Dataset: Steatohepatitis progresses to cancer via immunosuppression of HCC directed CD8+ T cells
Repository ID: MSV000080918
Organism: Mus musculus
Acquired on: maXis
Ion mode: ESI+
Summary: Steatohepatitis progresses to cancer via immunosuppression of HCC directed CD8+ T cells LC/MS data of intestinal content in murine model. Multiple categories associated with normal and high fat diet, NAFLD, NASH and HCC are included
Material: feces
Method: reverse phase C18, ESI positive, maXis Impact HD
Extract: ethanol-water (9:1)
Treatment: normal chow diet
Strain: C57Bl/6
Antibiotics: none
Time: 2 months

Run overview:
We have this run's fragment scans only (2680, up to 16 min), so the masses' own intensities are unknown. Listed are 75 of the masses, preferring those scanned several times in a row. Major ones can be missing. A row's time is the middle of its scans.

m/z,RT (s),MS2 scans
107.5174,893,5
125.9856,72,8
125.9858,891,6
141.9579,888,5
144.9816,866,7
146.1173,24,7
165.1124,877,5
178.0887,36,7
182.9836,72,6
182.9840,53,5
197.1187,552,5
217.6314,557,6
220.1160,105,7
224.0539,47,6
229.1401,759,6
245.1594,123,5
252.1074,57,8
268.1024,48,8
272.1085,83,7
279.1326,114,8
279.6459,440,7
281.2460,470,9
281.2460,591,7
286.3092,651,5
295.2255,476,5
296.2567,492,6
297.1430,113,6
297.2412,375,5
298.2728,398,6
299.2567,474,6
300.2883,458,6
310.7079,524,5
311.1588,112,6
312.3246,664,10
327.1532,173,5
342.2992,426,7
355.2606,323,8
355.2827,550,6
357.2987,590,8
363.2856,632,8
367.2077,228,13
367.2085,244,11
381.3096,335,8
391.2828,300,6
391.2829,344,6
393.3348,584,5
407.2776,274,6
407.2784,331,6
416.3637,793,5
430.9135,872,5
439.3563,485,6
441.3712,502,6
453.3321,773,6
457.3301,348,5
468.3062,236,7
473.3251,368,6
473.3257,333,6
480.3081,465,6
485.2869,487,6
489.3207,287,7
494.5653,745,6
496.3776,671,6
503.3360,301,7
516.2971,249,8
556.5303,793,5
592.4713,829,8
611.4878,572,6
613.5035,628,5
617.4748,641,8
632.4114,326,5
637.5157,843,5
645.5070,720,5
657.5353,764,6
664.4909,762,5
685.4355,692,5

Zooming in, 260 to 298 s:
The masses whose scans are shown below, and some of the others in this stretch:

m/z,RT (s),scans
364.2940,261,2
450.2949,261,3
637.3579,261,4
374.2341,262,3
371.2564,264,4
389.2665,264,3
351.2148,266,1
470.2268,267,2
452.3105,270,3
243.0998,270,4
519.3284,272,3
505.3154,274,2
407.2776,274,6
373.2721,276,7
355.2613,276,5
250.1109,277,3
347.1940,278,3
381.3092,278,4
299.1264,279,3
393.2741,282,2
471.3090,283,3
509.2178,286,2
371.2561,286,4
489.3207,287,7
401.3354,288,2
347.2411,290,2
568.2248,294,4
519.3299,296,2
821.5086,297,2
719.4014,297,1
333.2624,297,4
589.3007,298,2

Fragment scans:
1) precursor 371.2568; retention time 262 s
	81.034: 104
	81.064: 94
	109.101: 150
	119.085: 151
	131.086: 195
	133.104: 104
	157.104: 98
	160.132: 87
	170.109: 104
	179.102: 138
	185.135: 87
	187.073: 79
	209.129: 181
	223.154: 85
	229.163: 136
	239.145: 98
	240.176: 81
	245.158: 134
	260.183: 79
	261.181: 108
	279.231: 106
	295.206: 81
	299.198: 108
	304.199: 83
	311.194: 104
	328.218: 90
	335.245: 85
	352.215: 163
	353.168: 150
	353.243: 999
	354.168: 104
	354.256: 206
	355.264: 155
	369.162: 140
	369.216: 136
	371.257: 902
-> Ion formula C24H35O3+; adduct and structure open.
Annotated peaks: m/z 81.034 C5H5O+; m/z 109.101 C8H13+; m/z 119.085 C9H11+; m/z 131.086 C10H11+; m/z 187.073 C12H11O2+; m/z 261.181 C17H25O2+; m/z 279.231 C18H31O2+ (C6H4O lost); m/z 295.206 C21H27O+ (C3H8O2 lost); m/z 299.198 C20H27O2+ (C4H8O lost); m/z 353.243 C24H33O2+ (H2O lost); m/z 371.257 precursor

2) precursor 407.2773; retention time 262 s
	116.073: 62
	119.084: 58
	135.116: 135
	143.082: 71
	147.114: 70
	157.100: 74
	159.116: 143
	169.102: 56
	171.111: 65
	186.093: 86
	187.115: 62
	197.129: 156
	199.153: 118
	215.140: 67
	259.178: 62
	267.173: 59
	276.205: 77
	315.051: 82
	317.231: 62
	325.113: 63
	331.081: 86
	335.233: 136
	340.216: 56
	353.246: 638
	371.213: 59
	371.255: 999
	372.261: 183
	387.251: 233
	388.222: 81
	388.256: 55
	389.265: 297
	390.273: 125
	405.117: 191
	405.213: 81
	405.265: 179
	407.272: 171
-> Ion formula C24H39O5+; adduct and structure open.
Annotated peaks: m/z 119.084 C9H11+; m/z 135.116 C10H15+; m/z 157.100 C12H13+; m/z 159.116 C12H15+; m/z 169.102 C13H13+; m/z 197.129 C15H17+; m/z 215.140 C15H19O+; m/z 317.231 C17H33O5+ (C7H6 lost); m/z 335.233 C24H31O+; m/z 353.246 C24H33O2+ (3 H2O lost); m/z 371.255 C24H35O3+ (2 H2O lost); m/z 389.265 C24H37O4+ (H2O lost)

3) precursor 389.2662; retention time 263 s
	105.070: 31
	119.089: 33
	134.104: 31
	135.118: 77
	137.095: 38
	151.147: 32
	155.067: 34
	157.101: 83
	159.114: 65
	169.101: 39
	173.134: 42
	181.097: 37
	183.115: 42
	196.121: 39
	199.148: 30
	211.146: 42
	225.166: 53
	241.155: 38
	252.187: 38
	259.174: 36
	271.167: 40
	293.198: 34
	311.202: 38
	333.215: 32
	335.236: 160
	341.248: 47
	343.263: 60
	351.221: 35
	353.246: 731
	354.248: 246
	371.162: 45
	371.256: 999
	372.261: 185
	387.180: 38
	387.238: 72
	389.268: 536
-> Ion formula C24H37O4+; adduct and structure open.
Annotated peaks: m/z 157.101 C12H13+; m/z 183.115 C14H15+; m/z 211.146 C16H19+; m/z 335.236 C24H31O+ (3 H2O lost); m/z 341.248 C23H33O2+ (CH4O2 lost); m/z 343.263 C23H35O2+ (CH2O2 lost); m/z 353.246 C24H33O2+ (2 H2O lost); m/z 371.256 C24H35O3+ (H2O lost); m/z 389.268 precursor

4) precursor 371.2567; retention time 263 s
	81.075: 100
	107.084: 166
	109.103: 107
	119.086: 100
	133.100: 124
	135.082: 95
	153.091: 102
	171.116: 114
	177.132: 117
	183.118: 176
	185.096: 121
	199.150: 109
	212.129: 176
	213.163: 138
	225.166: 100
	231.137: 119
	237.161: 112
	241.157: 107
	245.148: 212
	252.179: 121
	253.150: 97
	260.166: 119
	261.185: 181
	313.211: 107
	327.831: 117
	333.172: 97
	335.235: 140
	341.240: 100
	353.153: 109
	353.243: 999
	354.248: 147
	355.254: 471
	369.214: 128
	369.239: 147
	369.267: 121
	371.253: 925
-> Ion formula C24H35O3+; adduct and structure open.
Annotated peaks: m/z 107.084 C8H11+; m/z 119.086 C9H11+; m/z 133.100 C10H13+; m/z 153.091 C9H13O2+; m/z 171.116 C13H15+; m/z 183.118 C14H15+; m/z 185.096 C13H13O+; m/z 213.163 C16H21+; m/z 231.137 C15H19O2+; m/z 237.161 C18H21+; m/z 241.157 C17H21O+; m/z 261.185 C17H25O2+; m/z 335.235 C24H31O+ (2 H2O lost); m/z 353.243 C24H33O2+ (H2O lost); m/z 371.253 precursor

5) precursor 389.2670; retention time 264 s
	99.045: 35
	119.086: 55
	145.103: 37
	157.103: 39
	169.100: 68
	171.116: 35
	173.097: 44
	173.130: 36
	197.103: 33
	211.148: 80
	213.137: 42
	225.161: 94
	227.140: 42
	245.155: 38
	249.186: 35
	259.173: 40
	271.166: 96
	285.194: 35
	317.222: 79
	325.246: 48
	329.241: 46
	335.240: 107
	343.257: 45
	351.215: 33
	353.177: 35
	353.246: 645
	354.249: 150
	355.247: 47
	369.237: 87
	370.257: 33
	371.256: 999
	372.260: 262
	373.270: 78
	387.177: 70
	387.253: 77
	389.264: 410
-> Ion formula C24H37O4+; adduct and structure open.
Annotated peaks: m/z 119.086 C9H11+; m/z 169.100 C13H13+; m/z 173.097 C12H13O+; m/z 211.148 C16H19+; m/z 225.161 C17H21+; m/z 227.140 C16H19O+; m/z 271.166 C18H23O2+; m/z 317.222 C24H29+; m/z 353.246 C24H33O2+ (2 H2O lost); m/z 371.256 C24H35O3+ (H2O lost); m/z 389.264 precursor

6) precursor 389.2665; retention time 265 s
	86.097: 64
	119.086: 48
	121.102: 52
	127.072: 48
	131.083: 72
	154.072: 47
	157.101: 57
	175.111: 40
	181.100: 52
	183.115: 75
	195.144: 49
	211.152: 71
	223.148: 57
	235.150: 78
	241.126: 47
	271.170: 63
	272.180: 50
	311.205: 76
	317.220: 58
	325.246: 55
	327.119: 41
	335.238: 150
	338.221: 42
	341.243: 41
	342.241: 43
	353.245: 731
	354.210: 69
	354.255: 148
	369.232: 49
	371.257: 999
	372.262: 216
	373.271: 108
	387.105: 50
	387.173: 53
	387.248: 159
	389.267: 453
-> Ion formula C24H37O4+; adduct and structure open.
Possible structures (probability): 3beta-Hydroxy-11-oxo-5beta-chol-8-en-24-oic Acid, CC(CCC(=O)O)C1CCC2C3=C(C(=O)CC21C)C1(C)CCC(O)CC1CC3 as [M+H]+: 4%; 3,12-Diketocholanic acid, CC(CCC(=O)O)C1CCC2C3CCC4CC(=O)CCC4(C)C3CC(=O)C12C as [M+H]+: 4%; 3beta,7alpha,12alpha-Trihydroxychol-5-en-24-oic Acid, CC(CCC(=O)O)C1CCC2C3C(O)C=C4CC(O)CCC4(C)C3CC(O)C12C as [M+H-H2O]+: 3%; other: 89%
Annotated peaks: m/z 119.086 C9H11+; m/z 121.102 C9H13+; m/z 131.083 C10H11+; m/z 157.101 C12H13+; m/z 181.100 C14H13+; m/z 183.115 C14H15+; m/z 271.170 C18H23O2+; m/z 335.238 C24H31O+ (3 H2O lost); m/z 341.243 C23H33O2+ (CH4O2 lost); m/z 353.245 C24H33O2+ (2 H2O lost); m/z 371.257 C24H35O3+ (H2O lost); m/z 389.267 precursor

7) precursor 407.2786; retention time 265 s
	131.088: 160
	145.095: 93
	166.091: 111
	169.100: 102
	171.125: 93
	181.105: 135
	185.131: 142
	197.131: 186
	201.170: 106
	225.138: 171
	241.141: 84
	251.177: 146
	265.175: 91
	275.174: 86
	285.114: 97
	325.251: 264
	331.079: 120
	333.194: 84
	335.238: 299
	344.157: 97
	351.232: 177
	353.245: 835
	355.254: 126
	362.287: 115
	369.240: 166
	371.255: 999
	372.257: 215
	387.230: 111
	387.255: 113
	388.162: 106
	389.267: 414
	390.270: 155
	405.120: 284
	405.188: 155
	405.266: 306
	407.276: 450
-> Ion formula C24H39O5+; adduct and structure open.
Annotated peaks: m/z 169.100 C13H13+; m/z 181.105 C7H17O5+; m/z 185.131 C14H17+; m/z 197.131 C15H17+; m/z 241.141 C13H21O4+; m/z 325.251 C23H33O+; m/z 335.238 C24H31O+; m/z 353.245 C24H33O2+ (3 H2O lost); m/z 371.255 C24H35O3+ (2 H2O lost); m/z 389.267 C24H37O4+ (H2O lost); m/z 407.276 precursor

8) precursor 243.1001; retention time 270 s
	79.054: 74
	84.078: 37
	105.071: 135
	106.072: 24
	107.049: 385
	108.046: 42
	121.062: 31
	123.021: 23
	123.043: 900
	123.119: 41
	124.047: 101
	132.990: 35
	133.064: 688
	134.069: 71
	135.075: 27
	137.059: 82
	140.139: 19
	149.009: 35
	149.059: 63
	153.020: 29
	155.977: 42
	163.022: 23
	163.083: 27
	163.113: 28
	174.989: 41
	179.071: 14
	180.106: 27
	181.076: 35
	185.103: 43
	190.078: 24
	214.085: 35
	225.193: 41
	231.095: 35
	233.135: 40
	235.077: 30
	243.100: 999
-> [M+H]+ of C15H14O3. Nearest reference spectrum Equol, Oc1ccc(C2COc3cc(O)ccc3C2)cc1; the fit is partial, so an isomer is as likely.
Annotated peaks: m/z 79.054 C6H7+; m/z 105.071 C8H9+; m/z 107.049 C7H7O+; m/z 123.043 C7H7O2+; m/z 133.064 C9H9O+; m/z 137.059 C8H9O2+; m/z 149.059 C9H9O2+ (C6H6O lost); m/z 243.100 precursor

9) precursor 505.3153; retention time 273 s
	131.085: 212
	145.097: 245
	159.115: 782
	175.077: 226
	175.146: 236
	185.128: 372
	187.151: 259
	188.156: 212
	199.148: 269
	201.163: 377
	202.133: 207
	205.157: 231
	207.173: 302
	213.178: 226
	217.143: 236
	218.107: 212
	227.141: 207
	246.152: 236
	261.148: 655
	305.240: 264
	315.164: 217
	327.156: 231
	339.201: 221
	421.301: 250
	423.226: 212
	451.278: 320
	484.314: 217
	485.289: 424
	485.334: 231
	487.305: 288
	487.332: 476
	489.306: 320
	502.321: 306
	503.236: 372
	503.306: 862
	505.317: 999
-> Ion formula probably C29H45O7+. This scan alone may not settle the call.

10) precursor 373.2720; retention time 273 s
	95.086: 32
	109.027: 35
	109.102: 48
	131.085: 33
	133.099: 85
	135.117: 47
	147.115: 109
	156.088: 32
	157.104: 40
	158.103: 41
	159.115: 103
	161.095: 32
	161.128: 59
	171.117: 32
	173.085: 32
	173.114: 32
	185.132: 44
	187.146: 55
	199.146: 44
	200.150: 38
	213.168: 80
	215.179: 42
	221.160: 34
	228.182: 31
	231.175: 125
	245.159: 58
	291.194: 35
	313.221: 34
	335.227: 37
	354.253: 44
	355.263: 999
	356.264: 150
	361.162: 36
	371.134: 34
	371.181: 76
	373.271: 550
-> Ion formula C24H37O3+; adduct and structure open. Class: Steroids and steroid derivatives.
Annotated peaks: m/z 109.102 C8H13+; m/z 133.099 C10H13+; m/z 135.117 C10H15+; m/z 147.115 C11H15+; m/z 159.115 C12H15+; m/z 185.132 C14H17+; m/z 187.146 C14H19+; m/z 199.146 C15H19+; m/z 215.179 C16H23+; m/z 231.175 C16H23O+; m/z 355.263 C24H35O2+ (H2O lost); m/z 373.271 precursor

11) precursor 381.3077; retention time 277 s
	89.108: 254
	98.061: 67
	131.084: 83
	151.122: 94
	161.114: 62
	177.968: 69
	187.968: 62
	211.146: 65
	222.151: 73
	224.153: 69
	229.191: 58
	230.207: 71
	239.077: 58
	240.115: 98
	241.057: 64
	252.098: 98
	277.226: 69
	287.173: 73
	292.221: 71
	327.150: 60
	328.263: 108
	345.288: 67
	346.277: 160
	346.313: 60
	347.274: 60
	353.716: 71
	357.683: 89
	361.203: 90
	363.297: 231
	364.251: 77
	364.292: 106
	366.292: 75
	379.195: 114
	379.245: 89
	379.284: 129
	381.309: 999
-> Ion formula probably C22H41N2O3+. This scan alone may not settle the call.

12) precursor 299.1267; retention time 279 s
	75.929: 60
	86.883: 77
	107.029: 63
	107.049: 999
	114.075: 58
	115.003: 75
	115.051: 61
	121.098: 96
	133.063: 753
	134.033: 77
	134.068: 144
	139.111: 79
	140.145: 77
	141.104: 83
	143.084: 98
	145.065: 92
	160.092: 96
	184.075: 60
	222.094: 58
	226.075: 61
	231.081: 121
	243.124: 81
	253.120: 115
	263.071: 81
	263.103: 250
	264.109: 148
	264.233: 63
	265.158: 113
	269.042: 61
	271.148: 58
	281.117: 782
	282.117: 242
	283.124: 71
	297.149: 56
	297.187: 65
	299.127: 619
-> Tentative: Enterolactone (C18H18O4, [M+H]+), c1(O)cccc(CC2COC(=O)C2Cc2cccc(O)c2)c1, or a close isomer.
Annotated peaks: m/z 107.049 C7H7O+; m/z 133.063 C9H9O+; m/z 145.065 C10H9O+; m/z 253.120 C17H17O2+ (CH2O2 lost); m/z 263.103 C18H15O2+ (2 H2O lost); m/z 281.117 C18H17O3+ (H2O lost); m/z 299.127 precursor

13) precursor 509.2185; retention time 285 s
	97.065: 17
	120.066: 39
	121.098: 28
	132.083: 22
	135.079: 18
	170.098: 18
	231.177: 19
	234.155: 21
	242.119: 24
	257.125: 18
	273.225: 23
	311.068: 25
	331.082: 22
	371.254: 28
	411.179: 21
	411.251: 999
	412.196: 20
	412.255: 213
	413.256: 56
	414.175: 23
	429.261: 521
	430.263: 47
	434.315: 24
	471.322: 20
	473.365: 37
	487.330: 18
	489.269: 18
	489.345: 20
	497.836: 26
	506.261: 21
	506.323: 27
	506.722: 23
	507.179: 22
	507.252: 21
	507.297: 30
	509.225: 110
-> Ion C24H38NaO8S+, likely [M+Na]+ of C24H38O8S; structure open.
Possible structures for C24H38O8S [M+Na]+ (probability): CC(CCC(=O)O)C1CCC2C3C(O)CC4CC(OS(=O)(=O)O)CCC4(C)C3CC(=O)C12C (in silico): 13%; CC(CCC(=O)O)C1CCC2C3C(OS(=O)(=O)O)CC4CC(=O)CCC4(C)C3CC(O)C12C: 13%; CC(CCC(=O)O)C1CCC2C3C(=O)CC4CC(O)CCC4(C)C3CC(OS(=O)(=O)O)C12C (in silico): 3%; other: 71%
Annotated peaks: m/z 411.251 C24H36NaO4+ (H2O4S lost); m/z 429.261 C24H38NaO5+ (SO3 lost)

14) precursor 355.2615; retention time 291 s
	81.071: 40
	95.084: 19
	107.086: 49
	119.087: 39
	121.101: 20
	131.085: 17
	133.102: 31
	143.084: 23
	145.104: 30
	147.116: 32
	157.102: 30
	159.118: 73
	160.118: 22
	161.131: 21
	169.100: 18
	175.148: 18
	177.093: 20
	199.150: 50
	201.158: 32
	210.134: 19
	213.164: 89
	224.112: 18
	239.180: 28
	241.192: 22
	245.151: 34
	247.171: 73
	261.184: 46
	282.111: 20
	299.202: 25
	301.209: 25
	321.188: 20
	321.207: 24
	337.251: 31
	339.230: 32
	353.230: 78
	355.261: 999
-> Ion formula C24H35O2+; adduct and structure open.
Annotated peaks: m/z 81.071 C6H9+; m/z 95.084 C7H11+; m/z 107.086 C8H11+; m/z 119.087 C9H11+; m/z 121.101 C9H13+; m/z 131.085 C10H11+; m/z 133.102 C10H13+; m/z 143.084 C11H11+; m/z 147.116 C11H15+; m/z 157.102 C12H13+; m/z 159.118 C12H15+; m/z 161.131 C12H17+; m/z 169.100 C13H13+; m/z 175.148 C13H19+; m/z 213.164 C16H21+; m/z 239.180 C18H23+; m/z 241.192 C18H25+; m/z 245.151 C16H21O2+; m/z 261.184 C17H25O2+ (C7H10 lost); m/z 299.202 C20H27O2+ (C4H8 lost); m/z 337.251 C24H33O+ (H2O lost); m/z 339.230 C23H31O2+ (CH4 lost); m/z 355.261 precursor

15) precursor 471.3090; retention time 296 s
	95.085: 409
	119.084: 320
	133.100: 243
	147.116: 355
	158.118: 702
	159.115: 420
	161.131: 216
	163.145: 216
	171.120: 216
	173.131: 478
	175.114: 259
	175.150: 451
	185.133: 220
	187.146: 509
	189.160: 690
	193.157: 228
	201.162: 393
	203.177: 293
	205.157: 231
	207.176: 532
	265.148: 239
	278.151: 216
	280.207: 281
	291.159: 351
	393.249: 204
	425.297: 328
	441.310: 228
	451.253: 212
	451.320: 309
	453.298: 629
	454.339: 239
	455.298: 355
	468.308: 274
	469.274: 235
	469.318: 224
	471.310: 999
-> Ion formula probably C29H43O5+.

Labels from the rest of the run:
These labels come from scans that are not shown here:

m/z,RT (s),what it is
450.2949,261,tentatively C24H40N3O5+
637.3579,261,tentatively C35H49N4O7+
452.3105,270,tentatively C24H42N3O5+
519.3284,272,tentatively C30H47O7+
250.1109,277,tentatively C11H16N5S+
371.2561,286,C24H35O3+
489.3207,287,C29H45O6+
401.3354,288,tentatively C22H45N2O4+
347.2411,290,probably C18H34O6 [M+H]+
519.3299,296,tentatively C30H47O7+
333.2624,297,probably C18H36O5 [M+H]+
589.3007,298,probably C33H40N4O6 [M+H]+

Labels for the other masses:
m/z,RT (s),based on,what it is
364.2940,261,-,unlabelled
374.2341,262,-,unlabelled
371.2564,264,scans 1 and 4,C24H35O3+
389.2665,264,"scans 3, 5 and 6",C24H37O4+
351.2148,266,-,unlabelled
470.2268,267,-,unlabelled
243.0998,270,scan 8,"tentatively Equol or an isomer, C15H14O3 [M+H]+"
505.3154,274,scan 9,tentatively C29H45O7+
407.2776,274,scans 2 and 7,C24H39O5+
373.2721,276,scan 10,C24H37O3+
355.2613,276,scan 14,C24H35O2+
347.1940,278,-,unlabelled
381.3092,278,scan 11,tentatively C22H41N2O3+
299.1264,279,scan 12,"tentatively Enterolactone or an isomer, C18H18O4 [M+H]+"
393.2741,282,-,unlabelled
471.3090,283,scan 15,tentatively C29H43O5+
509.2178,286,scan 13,probably C24H38O8S [M+Na]+
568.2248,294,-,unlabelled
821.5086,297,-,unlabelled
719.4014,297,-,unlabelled